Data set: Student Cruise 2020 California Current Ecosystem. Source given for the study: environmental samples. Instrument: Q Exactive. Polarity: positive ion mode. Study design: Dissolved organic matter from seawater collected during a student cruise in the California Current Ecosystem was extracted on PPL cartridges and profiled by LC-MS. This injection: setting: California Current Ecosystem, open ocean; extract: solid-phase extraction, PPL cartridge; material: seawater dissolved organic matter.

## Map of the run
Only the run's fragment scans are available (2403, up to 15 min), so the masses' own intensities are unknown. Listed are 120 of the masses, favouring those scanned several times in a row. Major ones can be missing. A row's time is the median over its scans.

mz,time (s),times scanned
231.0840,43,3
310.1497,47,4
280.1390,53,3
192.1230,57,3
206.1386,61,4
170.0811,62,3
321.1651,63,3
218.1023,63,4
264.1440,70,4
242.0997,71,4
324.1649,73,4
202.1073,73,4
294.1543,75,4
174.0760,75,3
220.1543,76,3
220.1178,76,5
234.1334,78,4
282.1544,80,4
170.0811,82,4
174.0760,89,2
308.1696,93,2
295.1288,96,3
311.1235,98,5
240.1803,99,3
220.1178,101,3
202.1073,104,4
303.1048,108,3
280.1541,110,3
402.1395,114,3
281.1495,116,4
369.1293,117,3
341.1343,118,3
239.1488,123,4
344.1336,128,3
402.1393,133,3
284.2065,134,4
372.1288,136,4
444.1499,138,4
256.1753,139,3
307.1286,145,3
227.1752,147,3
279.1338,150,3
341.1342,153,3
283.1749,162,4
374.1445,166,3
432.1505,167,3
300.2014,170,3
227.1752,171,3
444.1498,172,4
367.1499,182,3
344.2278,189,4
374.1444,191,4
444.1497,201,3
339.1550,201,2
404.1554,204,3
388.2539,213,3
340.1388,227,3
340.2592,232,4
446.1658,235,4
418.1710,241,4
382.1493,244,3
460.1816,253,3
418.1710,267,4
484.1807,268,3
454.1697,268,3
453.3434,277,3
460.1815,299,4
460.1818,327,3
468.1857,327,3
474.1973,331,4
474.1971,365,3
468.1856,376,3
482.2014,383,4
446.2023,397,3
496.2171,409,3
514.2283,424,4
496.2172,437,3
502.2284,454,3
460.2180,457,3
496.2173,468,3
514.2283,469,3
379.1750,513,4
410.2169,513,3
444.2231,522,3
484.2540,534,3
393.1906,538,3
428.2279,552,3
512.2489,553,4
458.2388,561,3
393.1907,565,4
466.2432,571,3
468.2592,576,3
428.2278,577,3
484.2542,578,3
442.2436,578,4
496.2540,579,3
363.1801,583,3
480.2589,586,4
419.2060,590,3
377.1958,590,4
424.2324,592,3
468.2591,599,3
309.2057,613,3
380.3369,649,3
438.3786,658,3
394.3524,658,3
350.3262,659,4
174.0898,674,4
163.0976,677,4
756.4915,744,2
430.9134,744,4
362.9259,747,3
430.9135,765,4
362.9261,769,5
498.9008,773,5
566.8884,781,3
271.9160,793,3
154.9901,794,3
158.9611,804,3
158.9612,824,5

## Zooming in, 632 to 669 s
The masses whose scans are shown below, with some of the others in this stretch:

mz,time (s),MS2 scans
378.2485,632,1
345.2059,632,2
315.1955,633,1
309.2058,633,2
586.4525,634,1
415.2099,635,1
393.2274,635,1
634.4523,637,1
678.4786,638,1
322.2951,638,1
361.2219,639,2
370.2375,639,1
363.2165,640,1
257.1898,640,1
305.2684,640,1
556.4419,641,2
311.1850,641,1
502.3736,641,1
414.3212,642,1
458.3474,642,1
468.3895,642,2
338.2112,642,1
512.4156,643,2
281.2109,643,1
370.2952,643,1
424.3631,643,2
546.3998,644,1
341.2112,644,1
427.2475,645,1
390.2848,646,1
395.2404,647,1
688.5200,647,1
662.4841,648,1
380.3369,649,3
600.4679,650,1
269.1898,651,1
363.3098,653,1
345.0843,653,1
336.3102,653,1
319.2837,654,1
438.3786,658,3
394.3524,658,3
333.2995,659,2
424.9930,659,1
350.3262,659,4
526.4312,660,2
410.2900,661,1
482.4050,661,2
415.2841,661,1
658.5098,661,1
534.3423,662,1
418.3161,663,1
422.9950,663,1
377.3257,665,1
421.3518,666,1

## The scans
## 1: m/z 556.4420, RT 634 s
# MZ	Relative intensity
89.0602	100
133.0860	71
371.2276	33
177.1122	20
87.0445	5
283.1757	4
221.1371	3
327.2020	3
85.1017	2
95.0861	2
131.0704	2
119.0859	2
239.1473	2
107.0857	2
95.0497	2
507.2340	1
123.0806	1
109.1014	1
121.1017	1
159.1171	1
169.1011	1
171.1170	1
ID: Likely Octaethylene glycol monododecyl ether, CCCCCCCCCCCCOCCOCCOCCOCCOCCOCCOCCOCCO or a close isomer (C28H58O9, [M+NH4]+). Likely class: Organooxygen compounds.

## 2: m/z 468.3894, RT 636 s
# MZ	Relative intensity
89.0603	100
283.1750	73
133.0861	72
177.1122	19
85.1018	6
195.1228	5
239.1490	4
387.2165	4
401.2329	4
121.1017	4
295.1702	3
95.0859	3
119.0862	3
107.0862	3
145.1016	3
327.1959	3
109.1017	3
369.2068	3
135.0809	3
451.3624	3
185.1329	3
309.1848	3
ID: Likely formula C24H50O7 ([M+NH4]+, ion C24H54NO7+). Likely class: Organooxygen compounds.
Candidates for C24H50O7 [M+NH4]+, with the chance of each:
Hexaethylene glycol monododecyl ether, CCCCCCCCCCCCOCCOCCOCCOCCOCCOCCO, p=38%
CCCCCCCCCCC(C)OCCOCCOCCOCCOCCOCCO (in silico), p=5%
not listed, p=57%

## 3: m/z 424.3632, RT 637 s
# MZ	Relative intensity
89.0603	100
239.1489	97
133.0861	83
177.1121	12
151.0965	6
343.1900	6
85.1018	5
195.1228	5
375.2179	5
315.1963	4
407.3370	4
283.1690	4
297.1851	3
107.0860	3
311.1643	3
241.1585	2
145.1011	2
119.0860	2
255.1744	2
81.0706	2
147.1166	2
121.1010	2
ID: Likely Laureth-5, CCCCCCCCCCCCOCCOCCOCCOCCOCCO or a close isomer (C22H46O6, [M+NH4]+). Likely class: Organooxygen compounds.

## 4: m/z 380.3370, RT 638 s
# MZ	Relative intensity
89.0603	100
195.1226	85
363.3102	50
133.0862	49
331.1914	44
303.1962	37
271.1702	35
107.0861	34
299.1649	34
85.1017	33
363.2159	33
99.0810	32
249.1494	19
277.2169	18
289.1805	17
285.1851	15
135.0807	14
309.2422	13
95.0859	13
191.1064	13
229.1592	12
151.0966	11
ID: Neutral losses: NH3 to 363.3102. Tentatively 3,6,9,12-Tetraoxatetracosan-1-ol, CCCCCCCCCCCCOCCOCCOCCOCCO or a related isomer (C20H42O5, [M+NH4]+). Likely class: Organooxygen compounds.

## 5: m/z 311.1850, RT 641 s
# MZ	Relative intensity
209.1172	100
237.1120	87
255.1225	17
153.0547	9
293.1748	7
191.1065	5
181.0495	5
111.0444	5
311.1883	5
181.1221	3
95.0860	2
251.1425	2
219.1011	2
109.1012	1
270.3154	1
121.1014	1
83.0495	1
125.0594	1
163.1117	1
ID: Neutral losses: C4H8 to 255.1225. Likely formula C17H26O5 ([M+H]+, ion C17H27O5+).

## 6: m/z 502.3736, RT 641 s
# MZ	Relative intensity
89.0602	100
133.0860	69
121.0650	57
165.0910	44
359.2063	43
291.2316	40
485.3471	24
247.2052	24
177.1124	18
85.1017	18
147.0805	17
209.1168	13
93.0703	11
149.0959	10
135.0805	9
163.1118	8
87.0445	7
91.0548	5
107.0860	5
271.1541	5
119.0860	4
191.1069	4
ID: Neutral losses: NH3 to 485.3471. Likely formula C27H48O7 ([M+NH4]+, ion C27H52NO7+). Likely class: Benzene and substituted derivatives.
Candidates for C27H48O7 [M+NH4]+, with the chance of each:
CCCCCCC(C)(C)c1ccc(OCCOCCOCCOCCOCCOCCO)cc1, p=21%
CCCCCCCCCc1ccc(OCCOCCOCCOCCOCCOCCO)cc1, p=14%
not listed, p=65%

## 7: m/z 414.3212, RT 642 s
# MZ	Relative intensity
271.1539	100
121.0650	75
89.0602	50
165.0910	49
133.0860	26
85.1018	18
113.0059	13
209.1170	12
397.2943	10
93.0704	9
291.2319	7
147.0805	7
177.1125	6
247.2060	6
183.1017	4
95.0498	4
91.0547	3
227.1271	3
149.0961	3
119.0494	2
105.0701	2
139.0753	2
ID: Likely formula C23H40O5 ([M+NH4]+, ion C23H44NO5+).

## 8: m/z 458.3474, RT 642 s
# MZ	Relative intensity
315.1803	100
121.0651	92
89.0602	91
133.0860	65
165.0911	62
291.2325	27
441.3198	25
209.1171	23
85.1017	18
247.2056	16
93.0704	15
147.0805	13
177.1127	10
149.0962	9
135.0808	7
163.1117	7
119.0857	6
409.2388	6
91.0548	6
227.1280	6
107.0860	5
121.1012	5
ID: Likely formula C25H44O6 ([M+NH4]+, ion C25H48NO6+). Likely class: Benzene and substituted derivatives.
Candidates for C25H44O6 [M+NH4]+, with the chance of each:
CCCCCCC(C)(C)c1ccc(OCCOCCOCCOCCOCCO)cc1, p=28%
CCCCCCCCCc1ccc(OCCOCCOCCOCCOCCO)cc1, p=14%
not listed, p=58%

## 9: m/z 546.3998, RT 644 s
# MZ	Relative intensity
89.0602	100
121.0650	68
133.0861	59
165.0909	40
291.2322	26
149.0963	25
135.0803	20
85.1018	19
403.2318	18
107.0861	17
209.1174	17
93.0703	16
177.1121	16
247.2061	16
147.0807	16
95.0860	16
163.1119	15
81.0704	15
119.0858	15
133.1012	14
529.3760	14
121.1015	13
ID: Neutral losses: NH3 to 529.3760. Tentatively CCCCCCCCCc1ccc(OCCOCCOCCOCCOCCOCCOCCO)cc1 or a related isomer (C29H52O8, [M+NH4]+).
Candidates for C29H52O8 [M+NH4]+, with the chance of each:
CCCCCCCCCc1ccc(OCCOCCOCCOCCOCCOCCOCCO)cc1, p=23%
CCCCCCC(C)(C)c1ccc(OCCOCCOCCOCCOCCOCCOCCO)cc1, p=11%
CCCCCCCCCc1ccccc1OCCOCCOCCOCCOCCOCCOCCO, p=5%
CCC(C)CCC(CC)c1ccc(OCCOCCOCCOCCOCCOCCOCCO)cc1, p=4%
not listed, p=57%

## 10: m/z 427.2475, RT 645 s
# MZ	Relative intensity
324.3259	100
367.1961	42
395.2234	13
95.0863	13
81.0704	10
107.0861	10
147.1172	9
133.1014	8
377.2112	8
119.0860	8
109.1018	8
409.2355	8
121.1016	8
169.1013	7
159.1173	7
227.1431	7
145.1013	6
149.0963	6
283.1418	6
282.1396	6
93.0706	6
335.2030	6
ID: Neutral losses: CH4O to 395.2234. Tentative composition C26H35O5+.

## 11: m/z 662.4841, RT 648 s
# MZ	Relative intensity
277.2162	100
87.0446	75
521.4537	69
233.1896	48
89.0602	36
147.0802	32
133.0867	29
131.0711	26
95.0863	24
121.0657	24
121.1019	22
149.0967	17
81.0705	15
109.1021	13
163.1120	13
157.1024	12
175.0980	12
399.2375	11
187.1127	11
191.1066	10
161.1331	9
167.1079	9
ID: Likely formula C35H64O10 ([M+NH4]+, ion C35H68NO10+).

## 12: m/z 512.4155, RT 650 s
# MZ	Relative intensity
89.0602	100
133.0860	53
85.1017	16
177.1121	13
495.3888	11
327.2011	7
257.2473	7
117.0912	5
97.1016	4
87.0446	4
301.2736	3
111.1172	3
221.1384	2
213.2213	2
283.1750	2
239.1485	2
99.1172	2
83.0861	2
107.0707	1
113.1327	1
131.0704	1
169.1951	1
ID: Neutral losses: NH3 to 495.3888. Likely Dodecylheptaglycol, CCCCCCCCCCCCOCCOCCOCCOCCOCCOCCOCCO or a close isomer (C26H54O8, [M+NH4]+). Likely class: Organooxygen compounds.

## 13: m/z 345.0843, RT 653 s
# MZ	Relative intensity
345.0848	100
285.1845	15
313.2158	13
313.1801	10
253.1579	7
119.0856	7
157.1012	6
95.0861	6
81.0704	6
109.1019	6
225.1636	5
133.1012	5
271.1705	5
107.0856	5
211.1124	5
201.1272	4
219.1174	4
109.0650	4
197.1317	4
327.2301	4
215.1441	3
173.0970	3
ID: Fragments with one fitting formula: 133.1012 C10H13+, 119.0856 C9H11+, 109.1019 C8H13+, 95.0861 C7H11+, 81.0704 C6H9+. No formula scored well. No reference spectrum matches.

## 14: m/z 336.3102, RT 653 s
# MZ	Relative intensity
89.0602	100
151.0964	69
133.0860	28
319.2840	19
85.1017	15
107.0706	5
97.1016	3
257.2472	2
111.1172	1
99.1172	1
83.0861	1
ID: Neutral losses: NH3 to 319.2840. Likely Triethylene Glycol Monododecyl Ether, CCCCCCCCCCCCOCCOCCOCCO or a close isomer (C18H38O4, [M+NH4]+). Likely class: Organooxygen compounds.

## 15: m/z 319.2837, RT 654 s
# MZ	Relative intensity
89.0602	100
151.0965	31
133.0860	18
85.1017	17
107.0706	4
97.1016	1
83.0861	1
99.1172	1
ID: Elutes with scan 14, and the two masses fit one molecule, C18H38O4, as [M+NH4]+ there and [M+H]+ here. Level 2: Triethylene Glycol Monododecyl Ether | C18H38O4 | [M+H]+ | CCCCCCCCCCCCOCCOCCOCCO Chain, branch and double-bond positions are not determined.

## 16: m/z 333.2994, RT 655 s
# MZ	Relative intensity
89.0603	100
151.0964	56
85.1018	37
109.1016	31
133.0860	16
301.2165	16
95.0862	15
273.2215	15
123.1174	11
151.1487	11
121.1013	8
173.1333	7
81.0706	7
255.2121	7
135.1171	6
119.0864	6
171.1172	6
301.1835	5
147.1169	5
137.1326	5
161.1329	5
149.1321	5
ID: Tentatively 2-[2-(2-tridecoxyethoxy)ethoxy]ethanol, CCCCCCCCCCCCCOCCOCCOCCO or a related isomer (C19H40O4, [M+H]+). Likely class: Organooxygen compounds.
Candidates for C19H40O4 [M+H]+, with the chance of each:
2-[2-(2-tridecoxyethoxy)ethoxy]ethanol, CCCCCCCCCCCCCOCCOCCOCCO, p=17%
not listed, p=83%

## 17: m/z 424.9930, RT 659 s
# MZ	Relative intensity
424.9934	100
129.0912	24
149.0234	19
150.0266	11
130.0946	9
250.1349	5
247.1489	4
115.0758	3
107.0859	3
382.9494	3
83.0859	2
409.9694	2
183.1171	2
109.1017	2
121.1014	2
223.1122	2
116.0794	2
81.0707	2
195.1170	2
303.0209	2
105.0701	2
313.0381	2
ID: Fragments with one fitting formula: 129.0912 C7H13O2+, 115.0758 C6H11O2+, 109.1017 C8H13+, 107.0859 C8H11+, 83.0859 C6H11+. No formula scored well. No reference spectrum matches.

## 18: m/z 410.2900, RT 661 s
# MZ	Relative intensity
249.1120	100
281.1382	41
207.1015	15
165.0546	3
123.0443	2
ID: Tentative composition C23H40NO5+. A better scan would help confirm this. Much of the strong signal is not assigned to this ion.

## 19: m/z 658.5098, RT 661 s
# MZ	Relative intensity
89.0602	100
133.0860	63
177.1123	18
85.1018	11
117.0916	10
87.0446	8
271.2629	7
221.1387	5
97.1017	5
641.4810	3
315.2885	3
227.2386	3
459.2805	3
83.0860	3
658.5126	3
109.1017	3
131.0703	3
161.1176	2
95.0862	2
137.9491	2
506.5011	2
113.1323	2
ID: Tentatively C13-Alcohol-10-ethoxylate, CCCCCCCCCCCCCOCCOCCOCCOCCOCCOCCOCCOCCOCCOCCO or a related isomer (C33H68O11, [M+NH4]+). Likely class: Organooxygen compounds.
Candidates for C33H68O11 [M+NH4]+, with the chance of each:
C13-Alcohol-10-ethoxylate, CCCCCCCCCCCCCOCCOCCOCCOCCOCCOCCOCCOCCOCCOCCO, p=41%
CC(C)CCCCCCCCCCOCCOCCOCCOCCOCCOCCOCCOCCOCCOCCO, p=5%
not listed, p=54%

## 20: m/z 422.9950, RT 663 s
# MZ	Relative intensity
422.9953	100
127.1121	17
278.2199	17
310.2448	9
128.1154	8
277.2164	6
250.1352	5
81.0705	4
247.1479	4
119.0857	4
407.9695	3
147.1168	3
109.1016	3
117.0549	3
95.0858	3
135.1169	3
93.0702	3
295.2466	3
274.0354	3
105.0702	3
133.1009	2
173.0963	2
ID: Fragments with one fitting formula: 147.1168 C11H15+, 127.1121 C8H15O+, 119.0857 C9H11+, 109.1016 C8H13+, 81.0705 C6H9+. No formula scored well. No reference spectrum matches.

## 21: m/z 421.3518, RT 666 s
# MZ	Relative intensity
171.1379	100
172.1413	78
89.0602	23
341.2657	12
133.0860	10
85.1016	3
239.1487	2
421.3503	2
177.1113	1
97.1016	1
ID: Likely formula C23H48O6 ([M+H]+, ion C23H49O6+).
Candidates for C23H48O6 [M+H]+, with the chance of each:
2-[2-[2-[2-(2-tridecoxyethoxy)ethoxy]ethoxy]ethoxy]ethanol, CCCCCCCCCCCCCOCCOCCOCCOCCOCCO, p=26%
not listed, p=74%

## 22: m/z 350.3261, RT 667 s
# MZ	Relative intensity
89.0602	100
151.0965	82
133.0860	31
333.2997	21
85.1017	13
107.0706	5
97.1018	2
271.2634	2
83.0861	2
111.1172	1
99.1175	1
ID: This mass peaks at the same time as that of scan 16, and the two masses fit one molecule, C19H40O4, as [M+H]+ there and [M+NH4]+ here. Neutral losses: NH3 to 333.2997. Tentatively 2-[2-(2-tridecoxyethoxy)ethoxy]ethanol, CCCCCCCCCCCCCOCCOCCOCCO or a related isomer (C19H40O4, [M+NH4]+). Likely class: Organooxygen compounds.

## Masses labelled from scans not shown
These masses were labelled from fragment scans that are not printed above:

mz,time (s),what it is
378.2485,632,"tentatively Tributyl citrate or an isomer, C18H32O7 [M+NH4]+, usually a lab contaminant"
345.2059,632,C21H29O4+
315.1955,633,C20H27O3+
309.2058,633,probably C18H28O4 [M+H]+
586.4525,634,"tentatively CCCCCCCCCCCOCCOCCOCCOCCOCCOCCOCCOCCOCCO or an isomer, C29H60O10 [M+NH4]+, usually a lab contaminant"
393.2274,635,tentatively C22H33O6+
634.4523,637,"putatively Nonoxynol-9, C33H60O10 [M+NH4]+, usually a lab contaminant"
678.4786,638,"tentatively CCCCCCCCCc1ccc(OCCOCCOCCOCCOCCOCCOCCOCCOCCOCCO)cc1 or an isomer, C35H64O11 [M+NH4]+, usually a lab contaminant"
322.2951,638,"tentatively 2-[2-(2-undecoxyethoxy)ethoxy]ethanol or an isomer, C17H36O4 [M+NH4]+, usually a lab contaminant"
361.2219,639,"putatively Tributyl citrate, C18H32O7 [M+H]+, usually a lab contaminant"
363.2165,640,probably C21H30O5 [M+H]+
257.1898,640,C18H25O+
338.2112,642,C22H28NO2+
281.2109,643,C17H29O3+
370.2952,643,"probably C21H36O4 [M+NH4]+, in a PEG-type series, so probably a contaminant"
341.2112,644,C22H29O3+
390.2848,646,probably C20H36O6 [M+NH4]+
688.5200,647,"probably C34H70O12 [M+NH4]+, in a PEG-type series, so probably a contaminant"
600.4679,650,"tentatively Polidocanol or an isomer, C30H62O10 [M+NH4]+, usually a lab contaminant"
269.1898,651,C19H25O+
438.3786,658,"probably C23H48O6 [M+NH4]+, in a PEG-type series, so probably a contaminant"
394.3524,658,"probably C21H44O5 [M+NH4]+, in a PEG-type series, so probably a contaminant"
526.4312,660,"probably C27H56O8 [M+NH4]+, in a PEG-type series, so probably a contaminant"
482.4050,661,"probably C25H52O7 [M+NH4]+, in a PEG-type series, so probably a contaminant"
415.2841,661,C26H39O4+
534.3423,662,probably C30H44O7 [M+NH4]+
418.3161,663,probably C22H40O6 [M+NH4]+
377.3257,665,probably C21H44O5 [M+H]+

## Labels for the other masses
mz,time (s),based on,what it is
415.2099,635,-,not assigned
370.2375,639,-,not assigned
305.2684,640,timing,"probably [M+H]+ of the molecule that gives 322.2951 (tentatively 2-[2-(2-undecoxyethoxy)ethoxy]ethanol or an isomer), usually a lab contaminant"
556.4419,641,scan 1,"likely Octaethylene glycol monododecyl ether or an isomer, C28H58O9 [M+NH4]+, usually a lab contaminant"
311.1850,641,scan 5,probably C17H26O5 [M+H]+
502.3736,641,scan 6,"probably C27H48O7 [M+NH4]+, in a PEG-type series, so probably a contaminant"
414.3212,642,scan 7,"probably C23H40O5 [M+NH4]+, in a PEG-type series, so probably a contaminant"
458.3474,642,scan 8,"probably C25H44O6 [M+NH4]+, in a PEG-type series, so probably a contaminant"
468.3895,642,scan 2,"probably C24H50O7 [M+NH4]+, in a PEG-type series, so probably a contaminant"
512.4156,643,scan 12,"likely Dodecylheptaglycol or an isomer, C26H54O8 [M+NH4]+, usually a lab contaminant"
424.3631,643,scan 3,"likely Laureth-5 or an isomer, C22H46O6 [M+NH4]+, usually a lab contaminant"
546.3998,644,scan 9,"tentatively CCCCCCCCCc1ccc(OCCOCCOCCOCCOCCOCCOCCO)cc1 or an isomer, C29H52O8 [M+NH4]+, usually a lab contaminant"
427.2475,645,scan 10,tentatively C26H35O5+
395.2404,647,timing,probably [M+Na]+ of the molecule that gives 390.2848 (C20H36O6)
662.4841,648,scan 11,probably C35H64O10 [M+NH4]+
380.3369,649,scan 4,"tentatively 3,6,9,12-Tetraoxatetracosan-1-ol or an isomer, C20H42O5 [M+NH4]+, usually a lab contaminant"
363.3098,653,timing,"probably [M+H]+ of the molecule that gives 380.3369 (tentatively 3,6,9,12-Tetraoxatetracosan-1-ol or an isomer), usually a lab contaminant"
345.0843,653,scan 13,not assigned
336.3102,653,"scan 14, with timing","probably [M+NH4]+ of the molecule that gives 319.2837 (putatively Triethylene Glycol Monododecyl Ether or an isomer), usually a lab contaminant"
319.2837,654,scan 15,"putatively Triethylene Glycol Monododecyl Ether or an isomer, C18H38O4 [M+H]+, usually a lab contaminant"
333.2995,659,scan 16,"tentatively 2-[2-(2-tridecoxyethoxy)ethoxy]ethanol or an isomer, C19H40O4 [M+H]+, usually a lab contaminant"
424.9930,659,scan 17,not assigned
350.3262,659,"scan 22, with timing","probably [M+NH4]+ of the molecule that gives 333.2995 (tentatively 2-[2-(2-tridecoxyethoxy)ethoxy]ethanol or an isomer), usually a lab contaminant"
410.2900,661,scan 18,tentatively C23H40NO5+ (the spectrum may be mixed)
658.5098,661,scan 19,"tentatively C13-Alcohol-10-ethoxylate or an isomer, C33H68O11 [M+NH4]+, usually a lab contaminant"
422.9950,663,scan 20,not assigned
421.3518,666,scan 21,probably C23H48O6 [M+H]+

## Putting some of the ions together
- At 638 s, 2 masses probably come from one molecule, tentatively 2-[2-(2-undecoxyethoxy)ethoxy]ethanol or an isomer (C17H36O4), usually a lab contaminant: 322.2951 [M+NH4]+ and 305.2684 [M+H]+.
- At 646 s, 2 masses probably come from one molecule, C20H36O6: 390.2848 [M+NH4]+ and 395.2404 [M+Na]+.
- At 649 s, 2 masses probably come from one molecule, tentatively 3,6,9,12-Tetraoxatetracosan-1-ol or an isomer (C20H42O5), usually a lab contaminant: 380.3369 [M+NH4]+ and 363.3098 [M+H]+.
- At 654 s, 2 masses probably come from one molecule, putatively Triethylene Glycol Monododecyl Ether or an isomer (C18H38O4), usually a lab contaminant: 319.2837 [M+H]+ and 336.3102 [M+NH4]+.
- At 659 s, 2 masses probably come from one molecule, tentatively 2-[2-(2-tridecoxyethoxy)ethoxy]ethanol or an isomer (C19H40O4), usually a lab contaminant: 333.2995 [M+H]+ and 350.3262 [M+NH4]+.